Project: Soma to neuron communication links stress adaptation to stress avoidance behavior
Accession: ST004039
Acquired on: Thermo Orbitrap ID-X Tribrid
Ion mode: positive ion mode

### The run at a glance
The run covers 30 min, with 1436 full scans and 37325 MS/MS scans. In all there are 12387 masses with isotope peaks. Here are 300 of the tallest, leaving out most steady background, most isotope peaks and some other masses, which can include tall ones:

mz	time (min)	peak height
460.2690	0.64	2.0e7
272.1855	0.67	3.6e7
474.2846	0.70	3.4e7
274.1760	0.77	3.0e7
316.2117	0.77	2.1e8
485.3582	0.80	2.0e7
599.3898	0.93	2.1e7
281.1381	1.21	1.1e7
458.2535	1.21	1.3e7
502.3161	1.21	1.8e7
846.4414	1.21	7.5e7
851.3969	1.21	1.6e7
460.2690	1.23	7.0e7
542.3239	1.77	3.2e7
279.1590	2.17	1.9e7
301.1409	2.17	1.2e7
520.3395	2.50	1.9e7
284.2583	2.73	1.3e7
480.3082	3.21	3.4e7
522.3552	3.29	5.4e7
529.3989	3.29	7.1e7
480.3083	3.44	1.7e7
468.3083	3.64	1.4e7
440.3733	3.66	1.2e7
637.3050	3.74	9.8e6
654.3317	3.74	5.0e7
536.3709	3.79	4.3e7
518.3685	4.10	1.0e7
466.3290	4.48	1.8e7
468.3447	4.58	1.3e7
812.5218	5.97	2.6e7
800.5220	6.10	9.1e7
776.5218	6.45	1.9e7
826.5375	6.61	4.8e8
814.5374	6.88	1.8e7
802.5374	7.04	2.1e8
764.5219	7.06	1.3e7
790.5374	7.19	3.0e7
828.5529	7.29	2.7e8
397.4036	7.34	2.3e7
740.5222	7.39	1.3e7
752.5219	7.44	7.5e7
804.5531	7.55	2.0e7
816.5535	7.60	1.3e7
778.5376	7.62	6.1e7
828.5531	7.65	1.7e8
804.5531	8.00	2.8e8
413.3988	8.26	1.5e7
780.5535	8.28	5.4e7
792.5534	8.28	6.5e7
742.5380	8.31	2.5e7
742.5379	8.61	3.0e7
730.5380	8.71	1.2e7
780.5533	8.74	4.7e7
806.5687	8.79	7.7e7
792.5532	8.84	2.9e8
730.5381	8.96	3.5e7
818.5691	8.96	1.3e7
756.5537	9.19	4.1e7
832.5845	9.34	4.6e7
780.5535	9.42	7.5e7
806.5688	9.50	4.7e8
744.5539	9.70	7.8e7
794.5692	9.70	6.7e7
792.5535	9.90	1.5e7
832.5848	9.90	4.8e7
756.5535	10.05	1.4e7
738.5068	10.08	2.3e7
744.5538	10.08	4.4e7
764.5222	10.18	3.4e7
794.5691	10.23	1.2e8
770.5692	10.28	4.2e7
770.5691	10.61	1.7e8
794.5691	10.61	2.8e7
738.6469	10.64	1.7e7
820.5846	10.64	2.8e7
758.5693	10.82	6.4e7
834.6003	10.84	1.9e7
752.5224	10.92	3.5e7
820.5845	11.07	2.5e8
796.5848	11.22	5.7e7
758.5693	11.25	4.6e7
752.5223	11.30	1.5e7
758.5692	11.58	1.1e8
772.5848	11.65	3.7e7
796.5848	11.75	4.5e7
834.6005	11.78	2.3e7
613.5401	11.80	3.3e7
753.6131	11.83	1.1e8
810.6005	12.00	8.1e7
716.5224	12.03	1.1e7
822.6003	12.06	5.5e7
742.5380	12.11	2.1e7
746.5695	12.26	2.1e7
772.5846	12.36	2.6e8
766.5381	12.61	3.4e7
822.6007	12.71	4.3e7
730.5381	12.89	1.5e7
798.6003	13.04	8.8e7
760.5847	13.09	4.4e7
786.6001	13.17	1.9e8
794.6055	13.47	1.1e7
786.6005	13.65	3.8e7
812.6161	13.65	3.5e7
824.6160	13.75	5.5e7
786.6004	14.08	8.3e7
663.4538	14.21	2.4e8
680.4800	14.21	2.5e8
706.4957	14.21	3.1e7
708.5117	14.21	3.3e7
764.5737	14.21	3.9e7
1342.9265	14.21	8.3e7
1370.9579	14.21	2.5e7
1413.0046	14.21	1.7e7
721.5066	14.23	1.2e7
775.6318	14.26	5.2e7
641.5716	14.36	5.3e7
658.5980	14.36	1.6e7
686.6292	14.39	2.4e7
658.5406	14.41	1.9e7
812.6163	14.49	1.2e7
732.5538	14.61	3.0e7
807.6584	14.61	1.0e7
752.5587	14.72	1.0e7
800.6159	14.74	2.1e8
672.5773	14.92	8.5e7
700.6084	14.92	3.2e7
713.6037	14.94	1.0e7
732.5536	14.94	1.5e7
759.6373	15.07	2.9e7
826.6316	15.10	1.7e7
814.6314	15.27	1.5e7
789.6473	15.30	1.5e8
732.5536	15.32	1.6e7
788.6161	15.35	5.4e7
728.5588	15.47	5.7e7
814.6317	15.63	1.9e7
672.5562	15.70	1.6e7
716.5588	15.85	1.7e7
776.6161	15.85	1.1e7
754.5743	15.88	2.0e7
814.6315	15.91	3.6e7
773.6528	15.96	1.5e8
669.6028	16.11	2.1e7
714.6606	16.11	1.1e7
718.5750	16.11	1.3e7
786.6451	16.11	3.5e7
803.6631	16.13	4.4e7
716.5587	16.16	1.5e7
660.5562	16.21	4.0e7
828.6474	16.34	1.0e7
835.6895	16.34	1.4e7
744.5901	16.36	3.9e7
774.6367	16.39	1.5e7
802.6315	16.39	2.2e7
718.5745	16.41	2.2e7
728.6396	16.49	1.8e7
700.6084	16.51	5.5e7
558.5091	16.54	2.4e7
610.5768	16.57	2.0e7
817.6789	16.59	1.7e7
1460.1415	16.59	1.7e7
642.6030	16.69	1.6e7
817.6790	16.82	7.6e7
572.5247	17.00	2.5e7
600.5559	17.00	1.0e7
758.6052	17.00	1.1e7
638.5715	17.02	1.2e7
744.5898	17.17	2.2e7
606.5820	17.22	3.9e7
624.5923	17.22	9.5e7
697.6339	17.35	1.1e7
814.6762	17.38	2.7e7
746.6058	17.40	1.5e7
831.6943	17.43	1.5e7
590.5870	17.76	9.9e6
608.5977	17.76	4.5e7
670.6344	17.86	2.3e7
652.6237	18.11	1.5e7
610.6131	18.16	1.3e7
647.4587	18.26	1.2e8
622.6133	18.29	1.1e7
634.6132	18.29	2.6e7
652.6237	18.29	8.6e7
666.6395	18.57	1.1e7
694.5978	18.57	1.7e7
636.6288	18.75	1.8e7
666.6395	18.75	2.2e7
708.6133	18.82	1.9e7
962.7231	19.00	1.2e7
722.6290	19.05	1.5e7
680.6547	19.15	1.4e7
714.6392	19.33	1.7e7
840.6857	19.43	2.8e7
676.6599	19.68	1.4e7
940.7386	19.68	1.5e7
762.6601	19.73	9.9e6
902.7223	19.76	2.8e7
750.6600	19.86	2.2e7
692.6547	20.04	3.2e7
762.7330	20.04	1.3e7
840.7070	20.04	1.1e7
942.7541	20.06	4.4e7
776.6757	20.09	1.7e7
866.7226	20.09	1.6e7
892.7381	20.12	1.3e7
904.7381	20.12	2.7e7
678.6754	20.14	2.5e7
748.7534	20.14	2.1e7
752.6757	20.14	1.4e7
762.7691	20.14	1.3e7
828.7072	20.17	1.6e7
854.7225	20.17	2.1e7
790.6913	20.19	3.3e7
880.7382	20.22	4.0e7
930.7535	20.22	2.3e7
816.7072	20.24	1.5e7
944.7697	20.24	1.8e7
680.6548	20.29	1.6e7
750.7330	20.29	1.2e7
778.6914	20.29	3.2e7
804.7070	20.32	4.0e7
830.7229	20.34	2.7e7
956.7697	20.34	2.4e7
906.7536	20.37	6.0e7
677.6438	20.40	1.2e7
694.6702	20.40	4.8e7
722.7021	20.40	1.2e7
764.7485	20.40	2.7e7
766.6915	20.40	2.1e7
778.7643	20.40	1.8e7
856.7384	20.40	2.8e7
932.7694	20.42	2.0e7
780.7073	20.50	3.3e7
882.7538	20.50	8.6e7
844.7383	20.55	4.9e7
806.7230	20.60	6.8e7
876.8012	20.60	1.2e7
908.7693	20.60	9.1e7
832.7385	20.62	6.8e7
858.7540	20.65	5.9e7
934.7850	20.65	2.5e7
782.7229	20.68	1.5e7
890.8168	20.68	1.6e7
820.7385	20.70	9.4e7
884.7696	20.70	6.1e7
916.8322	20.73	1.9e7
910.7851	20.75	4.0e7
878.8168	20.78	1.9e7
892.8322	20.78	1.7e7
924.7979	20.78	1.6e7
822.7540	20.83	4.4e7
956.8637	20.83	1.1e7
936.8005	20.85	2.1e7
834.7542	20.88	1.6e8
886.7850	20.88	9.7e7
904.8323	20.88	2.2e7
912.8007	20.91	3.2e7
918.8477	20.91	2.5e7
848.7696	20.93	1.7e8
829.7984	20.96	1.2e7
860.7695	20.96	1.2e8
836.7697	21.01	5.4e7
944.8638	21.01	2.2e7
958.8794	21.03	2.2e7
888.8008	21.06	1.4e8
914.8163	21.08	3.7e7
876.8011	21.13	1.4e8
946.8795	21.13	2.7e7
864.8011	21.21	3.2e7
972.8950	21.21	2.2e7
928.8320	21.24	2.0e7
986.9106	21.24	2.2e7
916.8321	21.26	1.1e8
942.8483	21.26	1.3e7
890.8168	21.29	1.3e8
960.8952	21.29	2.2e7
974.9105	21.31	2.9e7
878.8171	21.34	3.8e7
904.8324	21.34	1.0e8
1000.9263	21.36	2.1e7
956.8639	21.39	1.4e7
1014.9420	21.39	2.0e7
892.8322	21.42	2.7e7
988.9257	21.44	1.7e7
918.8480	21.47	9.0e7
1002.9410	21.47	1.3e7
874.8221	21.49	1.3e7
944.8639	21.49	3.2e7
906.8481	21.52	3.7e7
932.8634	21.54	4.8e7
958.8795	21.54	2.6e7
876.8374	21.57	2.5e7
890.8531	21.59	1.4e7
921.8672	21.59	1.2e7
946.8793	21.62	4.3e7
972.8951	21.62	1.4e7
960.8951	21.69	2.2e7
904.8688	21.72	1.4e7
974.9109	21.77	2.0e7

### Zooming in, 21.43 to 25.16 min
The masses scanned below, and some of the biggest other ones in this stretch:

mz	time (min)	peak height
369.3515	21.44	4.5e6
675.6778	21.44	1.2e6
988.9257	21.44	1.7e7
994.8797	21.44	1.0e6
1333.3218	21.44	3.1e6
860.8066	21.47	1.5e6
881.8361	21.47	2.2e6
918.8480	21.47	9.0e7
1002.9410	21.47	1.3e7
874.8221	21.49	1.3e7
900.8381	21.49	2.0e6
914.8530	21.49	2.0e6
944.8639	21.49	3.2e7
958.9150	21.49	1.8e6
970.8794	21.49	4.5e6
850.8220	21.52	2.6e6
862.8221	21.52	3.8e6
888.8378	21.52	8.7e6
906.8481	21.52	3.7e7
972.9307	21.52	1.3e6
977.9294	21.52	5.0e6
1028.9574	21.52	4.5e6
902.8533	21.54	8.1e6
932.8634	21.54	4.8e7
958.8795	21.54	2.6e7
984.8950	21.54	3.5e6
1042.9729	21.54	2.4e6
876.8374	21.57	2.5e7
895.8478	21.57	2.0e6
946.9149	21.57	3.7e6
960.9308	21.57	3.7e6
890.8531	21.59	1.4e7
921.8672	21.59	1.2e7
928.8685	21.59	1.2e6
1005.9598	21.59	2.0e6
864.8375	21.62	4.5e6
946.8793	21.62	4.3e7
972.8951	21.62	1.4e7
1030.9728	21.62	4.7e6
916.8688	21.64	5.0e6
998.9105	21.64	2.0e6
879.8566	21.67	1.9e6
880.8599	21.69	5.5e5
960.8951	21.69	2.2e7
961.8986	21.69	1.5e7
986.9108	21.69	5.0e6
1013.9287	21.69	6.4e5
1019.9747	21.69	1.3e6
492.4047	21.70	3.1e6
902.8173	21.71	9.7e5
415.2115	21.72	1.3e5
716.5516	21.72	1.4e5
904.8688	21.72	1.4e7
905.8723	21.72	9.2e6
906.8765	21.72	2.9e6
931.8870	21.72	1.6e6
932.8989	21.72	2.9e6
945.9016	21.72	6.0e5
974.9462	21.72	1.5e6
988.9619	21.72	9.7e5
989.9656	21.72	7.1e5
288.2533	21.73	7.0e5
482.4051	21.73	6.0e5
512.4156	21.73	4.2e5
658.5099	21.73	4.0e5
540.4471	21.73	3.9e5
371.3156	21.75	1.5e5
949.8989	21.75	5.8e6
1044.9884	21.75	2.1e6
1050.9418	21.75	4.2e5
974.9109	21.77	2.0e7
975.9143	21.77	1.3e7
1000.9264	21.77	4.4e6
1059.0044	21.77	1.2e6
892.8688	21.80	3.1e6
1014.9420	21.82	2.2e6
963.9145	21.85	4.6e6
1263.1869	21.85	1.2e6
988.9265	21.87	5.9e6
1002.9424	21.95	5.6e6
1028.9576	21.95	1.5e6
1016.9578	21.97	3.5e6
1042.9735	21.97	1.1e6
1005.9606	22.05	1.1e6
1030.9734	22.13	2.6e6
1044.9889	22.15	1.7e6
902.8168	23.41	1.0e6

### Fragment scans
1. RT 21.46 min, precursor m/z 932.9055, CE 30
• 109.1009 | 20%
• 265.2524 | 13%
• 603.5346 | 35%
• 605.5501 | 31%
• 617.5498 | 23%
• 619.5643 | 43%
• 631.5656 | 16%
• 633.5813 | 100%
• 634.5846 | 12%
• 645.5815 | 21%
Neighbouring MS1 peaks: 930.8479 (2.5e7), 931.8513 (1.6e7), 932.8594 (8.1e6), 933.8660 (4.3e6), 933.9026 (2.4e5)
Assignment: By mass alone: 109.1009 C8H13+. Formula: undetermined. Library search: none. The spectrum may be mixed.

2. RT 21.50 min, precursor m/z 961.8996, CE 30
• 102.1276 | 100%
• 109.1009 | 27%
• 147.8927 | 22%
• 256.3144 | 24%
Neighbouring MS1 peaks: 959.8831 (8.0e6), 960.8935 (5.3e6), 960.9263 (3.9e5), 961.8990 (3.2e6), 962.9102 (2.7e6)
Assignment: Ion formula C61H118NO6+; adduct and structure open. Class: Glycerolipids. What was isolated is the M+1 isotope of that ion.

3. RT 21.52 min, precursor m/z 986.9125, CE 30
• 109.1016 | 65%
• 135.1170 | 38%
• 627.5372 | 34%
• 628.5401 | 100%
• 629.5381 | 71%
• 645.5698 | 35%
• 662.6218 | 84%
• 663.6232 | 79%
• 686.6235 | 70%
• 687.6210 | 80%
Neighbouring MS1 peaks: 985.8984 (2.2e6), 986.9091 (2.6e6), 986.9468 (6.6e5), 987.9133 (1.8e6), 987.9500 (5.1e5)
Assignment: Ion formula C63H120NO6+; adduct and structure open. This scan alone may not settle the call.

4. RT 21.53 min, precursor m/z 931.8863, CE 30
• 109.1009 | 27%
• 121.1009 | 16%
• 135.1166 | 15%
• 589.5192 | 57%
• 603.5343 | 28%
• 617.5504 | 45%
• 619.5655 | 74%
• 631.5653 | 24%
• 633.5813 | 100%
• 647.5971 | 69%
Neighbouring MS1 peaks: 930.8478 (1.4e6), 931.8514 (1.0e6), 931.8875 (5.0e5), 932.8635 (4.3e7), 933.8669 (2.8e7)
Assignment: By mass alone: 135.1166 C10H15+, 121.1009 C9H13+, 109.1009 C8H13+. Formula: undetermined. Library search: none. The spectrum may be mixed.

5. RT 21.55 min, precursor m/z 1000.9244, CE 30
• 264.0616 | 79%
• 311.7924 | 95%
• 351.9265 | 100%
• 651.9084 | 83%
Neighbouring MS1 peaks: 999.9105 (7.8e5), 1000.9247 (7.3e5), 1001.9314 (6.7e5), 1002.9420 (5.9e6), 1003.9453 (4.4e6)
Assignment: Best ion formula, uncertain: C64H122NO6+. This scan alone may not settle the call. Some main peaks are unassigned, so the spectrum may be mixed.

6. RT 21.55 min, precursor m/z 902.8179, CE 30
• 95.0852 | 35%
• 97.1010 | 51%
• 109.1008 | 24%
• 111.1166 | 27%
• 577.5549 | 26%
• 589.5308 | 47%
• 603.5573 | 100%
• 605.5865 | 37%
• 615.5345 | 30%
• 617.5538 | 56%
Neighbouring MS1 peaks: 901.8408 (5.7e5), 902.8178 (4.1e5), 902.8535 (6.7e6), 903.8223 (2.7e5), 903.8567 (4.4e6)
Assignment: Ion formula C57H108NO6+; adduct and structure open. Class: Glycerolipids.
Peak formulas, by exact mass:
  95.0852 C7H11+
  97.1010 C7H13+
  109.1008 C8H13+
  111.1166 C8H15+
  577.5549 C38H73O3+
  603.5573 C39H73NO3+•
  605.5865 C40H77O3+
  615.5345 C40H71O4+

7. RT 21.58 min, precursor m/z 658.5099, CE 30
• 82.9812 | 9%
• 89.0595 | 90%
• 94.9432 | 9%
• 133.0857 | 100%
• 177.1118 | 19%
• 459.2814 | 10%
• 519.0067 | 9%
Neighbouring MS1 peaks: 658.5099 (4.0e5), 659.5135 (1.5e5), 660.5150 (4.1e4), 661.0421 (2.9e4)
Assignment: C33H72NO11+; most likely C33H68O11 as [M+NH4]+. No structure assigned. Class: Organooxygen compounds.
Possible structures for C33H68O11 [M+NH4]+ (probability):
  C13-Alcohol-10-ethoxylate, CCCCCCCCCCCCCOCCOCCOCCOCCOCCOCCOCCOCCOCCOCCO: 23%
  CCCCCCCCCCCC(C)OCCOCCOCCOCCOCCOCCOCCOCCOCCOCCO: 20%
  CC(C)CCCCCCCCCCOCCOCCOCCOCCOCCOCCOCCOCCOCCOCCO: 5%
  none of these: 52%
Peak formulas, by exact mass:
  89.0595 C4H9O2+
  133.0857 C6H13O3+
  177.1118 C8H17O4+

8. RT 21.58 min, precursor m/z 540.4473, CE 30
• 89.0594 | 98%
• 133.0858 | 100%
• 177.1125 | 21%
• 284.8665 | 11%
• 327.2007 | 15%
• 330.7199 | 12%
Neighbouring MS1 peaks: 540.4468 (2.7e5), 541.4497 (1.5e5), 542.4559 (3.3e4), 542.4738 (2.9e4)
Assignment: Tentatively CCCCCCCCCCCCCCOCCOCCOCCOCCOCCOCCOCCO or a related isomer (C28H58O8, [M+NH4]+). Class: Organooxygen compounds.
Peak formulas, by exact mass:
  327.2007 C14H31O8+

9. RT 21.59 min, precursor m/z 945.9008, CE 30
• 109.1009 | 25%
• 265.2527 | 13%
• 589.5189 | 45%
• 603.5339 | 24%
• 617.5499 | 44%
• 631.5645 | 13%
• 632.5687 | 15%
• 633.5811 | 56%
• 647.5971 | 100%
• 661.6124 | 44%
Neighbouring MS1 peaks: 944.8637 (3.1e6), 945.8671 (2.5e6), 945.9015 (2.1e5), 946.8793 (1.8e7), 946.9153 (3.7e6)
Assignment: Best ion formula, uncertain: C61H118NO5+. The spectrum may be mixed.

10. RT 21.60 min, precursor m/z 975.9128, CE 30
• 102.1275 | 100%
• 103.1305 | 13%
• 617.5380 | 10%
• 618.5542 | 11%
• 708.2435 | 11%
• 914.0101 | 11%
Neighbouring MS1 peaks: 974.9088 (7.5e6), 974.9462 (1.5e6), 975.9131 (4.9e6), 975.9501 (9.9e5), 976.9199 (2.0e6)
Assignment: Ion formula C62H120NO6+; adduct and structure open. Class: Glycerolipids. What was isolated is the M+1 isotope of that ion.

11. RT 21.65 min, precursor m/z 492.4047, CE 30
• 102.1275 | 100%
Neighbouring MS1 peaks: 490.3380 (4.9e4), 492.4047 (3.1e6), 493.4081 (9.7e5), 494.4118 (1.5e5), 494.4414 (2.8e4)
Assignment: Best ion formula, uncertain: C30H54NO4+.
Peak formulas, by exact mass:
  102.1275 C6H16N+

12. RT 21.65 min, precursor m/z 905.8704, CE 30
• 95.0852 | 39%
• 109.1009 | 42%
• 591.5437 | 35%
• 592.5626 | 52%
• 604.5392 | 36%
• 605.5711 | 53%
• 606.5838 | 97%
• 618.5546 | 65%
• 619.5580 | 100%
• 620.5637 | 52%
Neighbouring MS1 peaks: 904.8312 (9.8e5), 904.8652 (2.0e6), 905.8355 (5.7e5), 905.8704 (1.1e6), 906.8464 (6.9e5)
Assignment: Best ion formula, uncertain: C58H114NO5+. What was isolated is the M+1 isotope of that ion.

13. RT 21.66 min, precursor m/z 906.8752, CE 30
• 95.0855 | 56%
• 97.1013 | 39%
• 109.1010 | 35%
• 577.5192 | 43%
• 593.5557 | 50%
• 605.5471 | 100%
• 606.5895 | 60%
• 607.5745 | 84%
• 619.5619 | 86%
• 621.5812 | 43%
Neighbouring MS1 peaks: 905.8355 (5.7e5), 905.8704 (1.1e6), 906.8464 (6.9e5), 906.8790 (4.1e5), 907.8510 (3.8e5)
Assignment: Best ion formula, uncertain: C58H114NO5+. What was isolated is the M+2 isotope of that ion. The spectrum may be mixed.

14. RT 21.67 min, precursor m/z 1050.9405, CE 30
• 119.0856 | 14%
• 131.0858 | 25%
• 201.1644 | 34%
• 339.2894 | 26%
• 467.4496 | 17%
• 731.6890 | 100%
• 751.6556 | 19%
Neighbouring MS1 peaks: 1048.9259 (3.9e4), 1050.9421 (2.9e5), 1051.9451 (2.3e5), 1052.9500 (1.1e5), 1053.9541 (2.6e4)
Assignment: Best ion formula, uncertain: C68H124NO6+.
Peak formulas, by exact mass:
  119.0856 C9H11+
  131.0858 C10H11+
  201.1644 C15H21+
  339.2894 C21H39O3+
  731.6890 C48H91O4+

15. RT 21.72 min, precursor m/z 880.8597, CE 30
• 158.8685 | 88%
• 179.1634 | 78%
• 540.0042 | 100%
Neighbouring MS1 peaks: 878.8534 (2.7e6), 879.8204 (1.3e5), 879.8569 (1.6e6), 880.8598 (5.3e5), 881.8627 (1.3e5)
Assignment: Best ion formula, uncertain: C56H112NO5+. What was isolated is the M+2 isotope of that ion.

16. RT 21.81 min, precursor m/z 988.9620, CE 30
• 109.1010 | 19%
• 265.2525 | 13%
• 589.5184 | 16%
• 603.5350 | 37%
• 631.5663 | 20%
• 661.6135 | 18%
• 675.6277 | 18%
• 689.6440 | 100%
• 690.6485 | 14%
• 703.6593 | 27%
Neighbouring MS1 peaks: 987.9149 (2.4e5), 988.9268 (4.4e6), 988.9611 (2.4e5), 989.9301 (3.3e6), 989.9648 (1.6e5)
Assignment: By mass alone: 109.1010 C8H13+. Formula: undetermined. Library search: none. The spectrum may be mixed.

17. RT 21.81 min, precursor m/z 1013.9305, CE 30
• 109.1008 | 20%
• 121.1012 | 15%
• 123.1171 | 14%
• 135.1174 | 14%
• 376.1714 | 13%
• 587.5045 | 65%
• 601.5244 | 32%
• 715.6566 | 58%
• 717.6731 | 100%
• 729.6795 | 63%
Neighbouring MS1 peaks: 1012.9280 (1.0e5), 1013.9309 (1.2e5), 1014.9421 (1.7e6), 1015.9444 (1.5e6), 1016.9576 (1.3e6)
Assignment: Best ion formula, uncertain: C65H122NO6+.

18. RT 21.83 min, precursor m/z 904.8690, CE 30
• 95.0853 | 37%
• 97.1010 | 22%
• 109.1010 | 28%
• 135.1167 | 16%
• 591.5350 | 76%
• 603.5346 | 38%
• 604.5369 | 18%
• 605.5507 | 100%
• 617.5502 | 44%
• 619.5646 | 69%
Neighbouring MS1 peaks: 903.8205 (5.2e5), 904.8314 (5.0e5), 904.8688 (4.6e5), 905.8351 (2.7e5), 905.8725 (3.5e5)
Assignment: Best ion formula, uncertain: C58H114NO5+. The spectrum may be mixed.
Peak formulas, by exact mass:
  95.0853 C7H11+
  97.1010 C7H13+
  109.1010 C8H13+
  135.1167 C10H15+
  591.5350 C38H71O4+
  605.5507 C39H73O4+
  619.5646 C40H75O4+

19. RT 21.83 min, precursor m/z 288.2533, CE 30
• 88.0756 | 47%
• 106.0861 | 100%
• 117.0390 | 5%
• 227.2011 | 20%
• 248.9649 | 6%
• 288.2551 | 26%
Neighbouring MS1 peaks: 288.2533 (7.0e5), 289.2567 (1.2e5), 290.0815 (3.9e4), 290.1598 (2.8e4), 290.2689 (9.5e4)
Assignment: [M+H]+ of C16H33NO3: Lauryl diethanolamide, CCCCCCCCCCCC(=O)N(CCO)CCO, or an isomer much like it. Class: Fatty Acyls.
Possible structures for C16H33NO3 [M+H]+ (probability):
  Lauryl diethanolamide, CCCCCCCCCCCC(=O)N(CCO)CCO: 16%
  none of these: 84%
Peak formulas, by exact mass:
  88.0756 C4H10NO+
  106.0861 C4H12NO2+
  288.2551 precursor

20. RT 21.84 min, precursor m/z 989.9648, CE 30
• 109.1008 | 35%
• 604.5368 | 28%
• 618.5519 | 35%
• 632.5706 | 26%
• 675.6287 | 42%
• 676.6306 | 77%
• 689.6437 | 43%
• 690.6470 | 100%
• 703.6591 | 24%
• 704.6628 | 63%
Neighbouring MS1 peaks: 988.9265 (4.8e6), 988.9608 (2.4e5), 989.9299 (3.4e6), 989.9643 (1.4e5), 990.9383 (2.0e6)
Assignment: By mass alone: 109.1008 C8H13+. Formula: undetermined. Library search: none. The spectrum may be mixed.

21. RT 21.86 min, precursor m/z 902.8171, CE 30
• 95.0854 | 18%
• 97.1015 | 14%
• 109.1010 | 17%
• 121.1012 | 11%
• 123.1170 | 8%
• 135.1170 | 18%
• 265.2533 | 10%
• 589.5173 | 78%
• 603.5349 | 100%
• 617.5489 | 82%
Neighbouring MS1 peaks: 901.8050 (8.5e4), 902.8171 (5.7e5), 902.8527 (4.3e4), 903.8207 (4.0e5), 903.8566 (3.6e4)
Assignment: triacylglycerol; TG 54:3; C57H104O6; [M+NH4]+.
Peak formulas, by exact mass:
  95.0854 C7H11+
  97.1015 C7H13+
  109.1010 C8H13+
  121.1012 C9H13+
  123.1170 C9H15+
  135.1170 C10H15+
  589.5173 C38H69O4+
  603.5349 C39H71O4+
  617.5489 C40H73O4+

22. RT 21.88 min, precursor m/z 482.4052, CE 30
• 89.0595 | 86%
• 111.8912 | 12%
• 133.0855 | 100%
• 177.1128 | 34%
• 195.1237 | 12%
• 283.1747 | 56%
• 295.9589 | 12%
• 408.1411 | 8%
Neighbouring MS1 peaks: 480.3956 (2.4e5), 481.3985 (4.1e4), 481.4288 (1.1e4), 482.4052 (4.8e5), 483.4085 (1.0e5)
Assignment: C25H56NO7+; most likely C25H52O7 as [M+NH4]+. No structure assigned. Class: Organooxygen compounds.
Possible structures for C25H52O7 [M+NH4]+ (probability):
  CCCCCCCCCCCCCOCCOCCOCCOCCOCCOCCO: 28%
  CCCCCCCCCCCC(C)OCCOCCOCCOCCOCCOCCO (in silico): 6%
  none of these: 66%
Peak formulas, by exact mass:
  283.1747 C12H27O7+

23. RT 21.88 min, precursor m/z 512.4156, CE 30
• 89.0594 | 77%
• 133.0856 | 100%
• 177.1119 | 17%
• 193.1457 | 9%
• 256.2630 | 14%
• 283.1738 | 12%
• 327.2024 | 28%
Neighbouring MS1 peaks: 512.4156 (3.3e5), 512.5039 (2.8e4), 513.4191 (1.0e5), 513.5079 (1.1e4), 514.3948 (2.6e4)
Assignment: C26H58NO8+; most likely C26H54O8 as [M+NH4]+. No structure assigned. Class: Organooxygen compounds.
Peak formulas, by exact mass:
  89.0594 C4H9O2+
  133.0856 C6H13O3+
  177.1119 C8H17O4+
  256.2630 C16H34NO+
  283.1738 C12H27O7+

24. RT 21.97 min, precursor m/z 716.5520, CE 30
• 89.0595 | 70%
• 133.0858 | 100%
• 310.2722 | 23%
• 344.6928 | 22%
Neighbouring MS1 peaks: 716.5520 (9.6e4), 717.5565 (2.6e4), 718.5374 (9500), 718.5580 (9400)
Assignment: C36H78NO12+; most likely C36H74O12 as [M+NH4]+. No structure assigned.
Peak formulas, by exact mass:
  89.0595 C4H9O2+
  133.0858 C6H13O3+

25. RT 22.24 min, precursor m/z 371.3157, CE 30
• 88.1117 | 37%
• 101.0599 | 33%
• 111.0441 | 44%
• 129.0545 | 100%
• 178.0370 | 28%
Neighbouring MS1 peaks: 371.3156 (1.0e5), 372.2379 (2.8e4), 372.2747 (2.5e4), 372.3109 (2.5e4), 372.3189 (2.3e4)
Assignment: Ion formula C22H43O4+; adduct and structure open.
Peak formulas, by exact mass:
  101.0599 C5H9O2+
  111.0441 C6H7O2+
  129.0545 C6H9O3+

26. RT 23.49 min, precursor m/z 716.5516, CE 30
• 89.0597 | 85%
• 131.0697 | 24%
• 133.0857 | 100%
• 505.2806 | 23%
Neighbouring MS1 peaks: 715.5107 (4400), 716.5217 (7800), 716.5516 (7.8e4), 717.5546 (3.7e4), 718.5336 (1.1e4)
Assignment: C36H78NO12+; most likely C36H74O12 as [M+NH4]+. No structure assigned.
Peak formulas, by exact mass:
  89.0597 C4H9O2+
  131.0697 C6H11O3+
  133.0857 C6H13O3+

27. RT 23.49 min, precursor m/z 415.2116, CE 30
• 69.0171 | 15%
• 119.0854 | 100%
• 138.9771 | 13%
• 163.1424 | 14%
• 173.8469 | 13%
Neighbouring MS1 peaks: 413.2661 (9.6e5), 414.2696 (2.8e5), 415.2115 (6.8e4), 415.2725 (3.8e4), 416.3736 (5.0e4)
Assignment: Ion formula C24H31O6+; adduct and structure open. This scan alone may not settle the call.
Peak formulas, by exact mass:
  119.0854 C9H11+

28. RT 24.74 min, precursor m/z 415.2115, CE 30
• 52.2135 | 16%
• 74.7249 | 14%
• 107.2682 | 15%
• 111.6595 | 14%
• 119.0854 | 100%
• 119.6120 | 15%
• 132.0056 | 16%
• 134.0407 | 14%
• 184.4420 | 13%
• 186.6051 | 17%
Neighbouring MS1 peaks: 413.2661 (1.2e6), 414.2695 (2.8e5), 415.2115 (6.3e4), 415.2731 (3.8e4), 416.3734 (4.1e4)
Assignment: Best ion formula, uncertain: C24H31O6+. Some main peaks are unassigned, so the spectrum may be mixed.

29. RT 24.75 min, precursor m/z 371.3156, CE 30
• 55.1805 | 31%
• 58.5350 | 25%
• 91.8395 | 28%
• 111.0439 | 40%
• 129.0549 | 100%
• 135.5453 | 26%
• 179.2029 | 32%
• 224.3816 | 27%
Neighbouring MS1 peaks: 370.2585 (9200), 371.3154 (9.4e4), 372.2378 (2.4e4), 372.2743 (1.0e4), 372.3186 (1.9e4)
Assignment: Ion formula C22H43O4+; adduct and structure open. Some main peaks are unassigned, so the spectrum may be mixed.

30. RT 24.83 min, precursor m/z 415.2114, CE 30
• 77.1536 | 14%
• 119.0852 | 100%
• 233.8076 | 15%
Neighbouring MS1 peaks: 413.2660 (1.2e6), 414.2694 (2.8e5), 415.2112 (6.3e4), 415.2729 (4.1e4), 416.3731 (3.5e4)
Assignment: Ion formula C24H31O6+; adduct and structure open. This scan alone may not settle the call. The spectrum may be mixed.
Possible structures (probability):
  Schizandrin, COc1cc2c(c(OC)c1OC)-c1c(cc(OC)c(OC)c1OC)CC(C)(O)C(C)C2 as [M+H-H2O]+: 28%
  Dimethyldibenzylidene sorbitol, Cc1ccc(C2OC3COC(c4ccc(C)c(C)c4)OC3C(C(O)CO)O2)cc1C as [M+H]+: 4%
  none of these: 68%
Peak formulas, by exact mass:
  119.0852 C9H11+

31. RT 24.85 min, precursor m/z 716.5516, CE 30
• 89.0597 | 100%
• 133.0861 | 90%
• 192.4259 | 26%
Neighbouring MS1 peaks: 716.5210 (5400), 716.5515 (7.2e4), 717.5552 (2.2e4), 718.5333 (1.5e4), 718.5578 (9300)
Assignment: Best ion formula, uncertain: C36H78NO12+.
Peak formulas, by exact mass:
  89.0597 C4H9O2+
  133.0861 C6H13O3+

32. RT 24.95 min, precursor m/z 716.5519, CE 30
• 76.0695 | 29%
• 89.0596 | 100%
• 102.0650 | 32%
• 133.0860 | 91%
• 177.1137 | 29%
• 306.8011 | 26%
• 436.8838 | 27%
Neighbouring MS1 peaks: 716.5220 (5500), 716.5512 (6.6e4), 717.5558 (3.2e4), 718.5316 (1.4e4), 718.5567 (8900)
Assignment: Ion formula C36H78NO12+; adduct and structure open. Class: Organooxygen compounds.
Peak formulas, by exact mass:
  89.0596 C4H9O2+
  133.0860 C6H13O3+
  177.1137 C11H15NO+•

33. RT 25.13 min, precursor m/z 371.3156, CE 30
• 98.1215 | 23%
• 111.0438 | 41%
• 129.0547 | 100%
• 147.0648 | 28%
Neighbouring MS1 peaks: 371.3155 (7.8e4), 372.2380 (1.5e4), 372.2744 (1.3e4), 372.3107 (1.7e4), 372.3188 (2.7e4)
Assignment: Ion formula C22H43O4+; adduct and structure open.
Peak formulas, by exact mass:
  111.0438 C6H7O2+
  129.0547 C6H9O3+
  147.0648 C6H11O4+

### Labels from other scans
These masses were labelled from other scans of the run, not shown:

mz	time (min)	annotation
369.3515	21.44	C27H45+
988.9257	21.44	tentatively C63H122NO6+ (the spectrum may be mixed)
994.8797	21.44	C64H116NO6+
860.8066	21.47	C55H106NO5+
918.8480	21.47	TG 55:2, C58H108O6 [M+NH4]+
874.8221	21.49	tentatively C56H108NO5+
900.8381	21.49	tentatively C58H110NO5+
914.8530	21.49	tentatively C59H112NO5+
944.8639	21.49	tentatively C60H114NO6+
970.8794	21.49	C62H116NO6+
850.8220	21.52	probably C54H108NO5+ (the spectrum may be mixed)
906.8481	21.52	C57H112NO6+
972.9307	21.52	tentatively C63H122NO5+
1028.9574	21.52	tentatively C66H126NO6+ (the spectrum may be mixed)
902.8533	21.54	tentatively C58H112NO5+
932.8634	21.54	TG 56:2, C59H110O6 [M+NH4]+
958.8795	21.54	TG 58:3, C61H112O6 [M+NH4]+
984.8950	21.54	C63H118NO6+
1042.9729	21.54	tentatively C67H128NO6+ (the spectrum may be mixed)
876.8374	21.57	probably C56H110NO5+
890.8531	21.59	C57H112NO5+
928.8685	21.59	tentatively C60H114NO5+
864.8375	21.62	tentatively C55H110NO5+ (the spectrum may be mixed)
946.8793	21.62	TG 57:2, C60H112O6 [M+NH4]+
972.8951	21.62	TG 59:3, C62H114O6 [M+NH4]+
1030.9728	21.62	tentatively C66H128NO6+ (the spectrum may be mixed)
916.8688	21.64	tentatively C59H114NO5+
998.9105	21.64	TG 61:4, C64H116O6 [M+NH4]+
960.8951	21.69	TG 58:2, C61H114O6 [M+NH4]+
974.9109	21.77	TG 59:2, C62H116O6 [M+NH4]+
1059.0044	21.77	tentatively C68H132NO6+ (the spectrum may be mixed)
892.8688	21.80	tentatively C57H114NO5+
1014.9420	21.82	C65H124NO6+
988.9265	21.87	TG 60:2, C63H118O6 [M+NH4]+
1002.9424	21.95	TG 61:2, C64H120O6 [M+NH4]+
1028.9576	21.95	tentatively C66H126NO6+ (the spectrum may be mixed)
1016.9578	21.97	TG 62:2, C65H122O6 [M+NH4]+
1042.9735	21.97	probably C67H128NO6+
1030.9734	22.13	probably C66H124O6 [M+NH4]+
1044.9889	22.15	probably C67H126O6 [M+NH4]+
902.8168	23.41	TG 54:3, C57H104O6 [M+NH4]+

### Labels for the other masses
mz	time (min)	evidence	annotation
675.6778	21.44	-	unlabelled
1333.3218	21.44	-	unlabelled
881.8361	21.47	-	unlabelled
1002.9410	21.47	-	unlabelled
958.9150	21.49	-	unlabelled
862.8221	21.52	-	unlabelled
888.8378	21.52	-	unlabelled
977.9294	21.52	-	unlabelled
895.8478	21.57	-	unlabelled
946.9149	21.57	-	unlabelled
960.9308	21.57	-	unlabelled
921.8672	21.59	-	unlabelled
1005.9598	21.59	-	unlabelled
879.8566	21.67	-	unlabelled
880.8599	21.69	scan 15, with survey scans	probably an isotope peak of 879.8566
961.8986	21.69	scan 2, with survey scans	probably an isotope peak of 960.8951
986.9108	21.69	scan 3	probably C63H120NO6+
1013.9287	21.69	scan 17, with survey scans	probably an isotope peak of 1012.9260
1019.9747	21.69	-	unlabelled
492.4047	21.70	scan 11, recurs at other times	tentatively C30H54NO4+ (perhaps background, or a peak's tail)
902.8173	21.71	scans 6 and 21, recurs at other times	TG 54:3, C57H104O6 [M+NH4]+ (perhaps background, or a peak's tail)
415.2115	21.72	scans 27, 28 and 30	probably C24H31O6+
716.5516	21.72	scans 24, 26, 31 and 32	probably C36H74O12 [M+NH4]+
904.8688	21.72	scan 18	tentatively C58H114NO5+ (the spectrum may be mixed)
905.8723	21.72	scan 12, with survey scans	probably an isotope peak of 904.8688
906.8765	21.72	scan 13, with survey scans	probably an isotope peak of 904.8688
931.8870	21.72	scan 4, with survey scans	probably an isotope peak of 930.8844
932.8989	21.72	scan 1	unlabelled
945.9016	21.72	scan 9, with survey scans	probably an isotope peak of 944.8998
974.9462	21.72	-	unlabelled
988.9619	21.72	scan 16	unlabelled
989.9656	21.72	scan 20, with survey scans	probably an isotope peak of 988.9619
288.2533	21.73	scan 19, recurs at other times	Lauryl diethanolamide or an isomer, C16H33NO3 [M+H]+, usually a lab contaminant (perhaps background, or a peak's tail)
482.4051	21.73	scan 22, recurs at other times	probably C25H52O7 [M+NH4]+ (perhaps background, or a peak's tail)
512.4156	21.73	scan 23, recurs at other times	probably C26H54O8 [M+NH4]+ (perhaps background, or a peak's tail)
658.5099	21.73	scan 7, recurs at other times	probably C33H68O11 [M+NH4]+ (perhaps background, or a peak's tail)
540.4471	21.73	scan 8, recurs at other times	tentatively CCCCCCCCCCCCCCOCCOCCOCCOCCOCCOCCOCCO or an isomer, C28H58O8 [M+NH4]+, usually a lab contaminant (perhaps background, or a peak's tail)
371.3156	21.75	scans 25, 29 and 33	C22H43O4+
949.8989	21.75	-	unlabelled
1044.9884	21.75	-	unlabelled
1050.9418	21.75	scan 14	tentatively C68H124NO6+
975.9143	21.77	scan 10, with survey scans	probably an isotope peak of 974.9109
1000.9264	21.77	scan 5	tentatively C64H122NO6+ (the spectrum may be mixed)
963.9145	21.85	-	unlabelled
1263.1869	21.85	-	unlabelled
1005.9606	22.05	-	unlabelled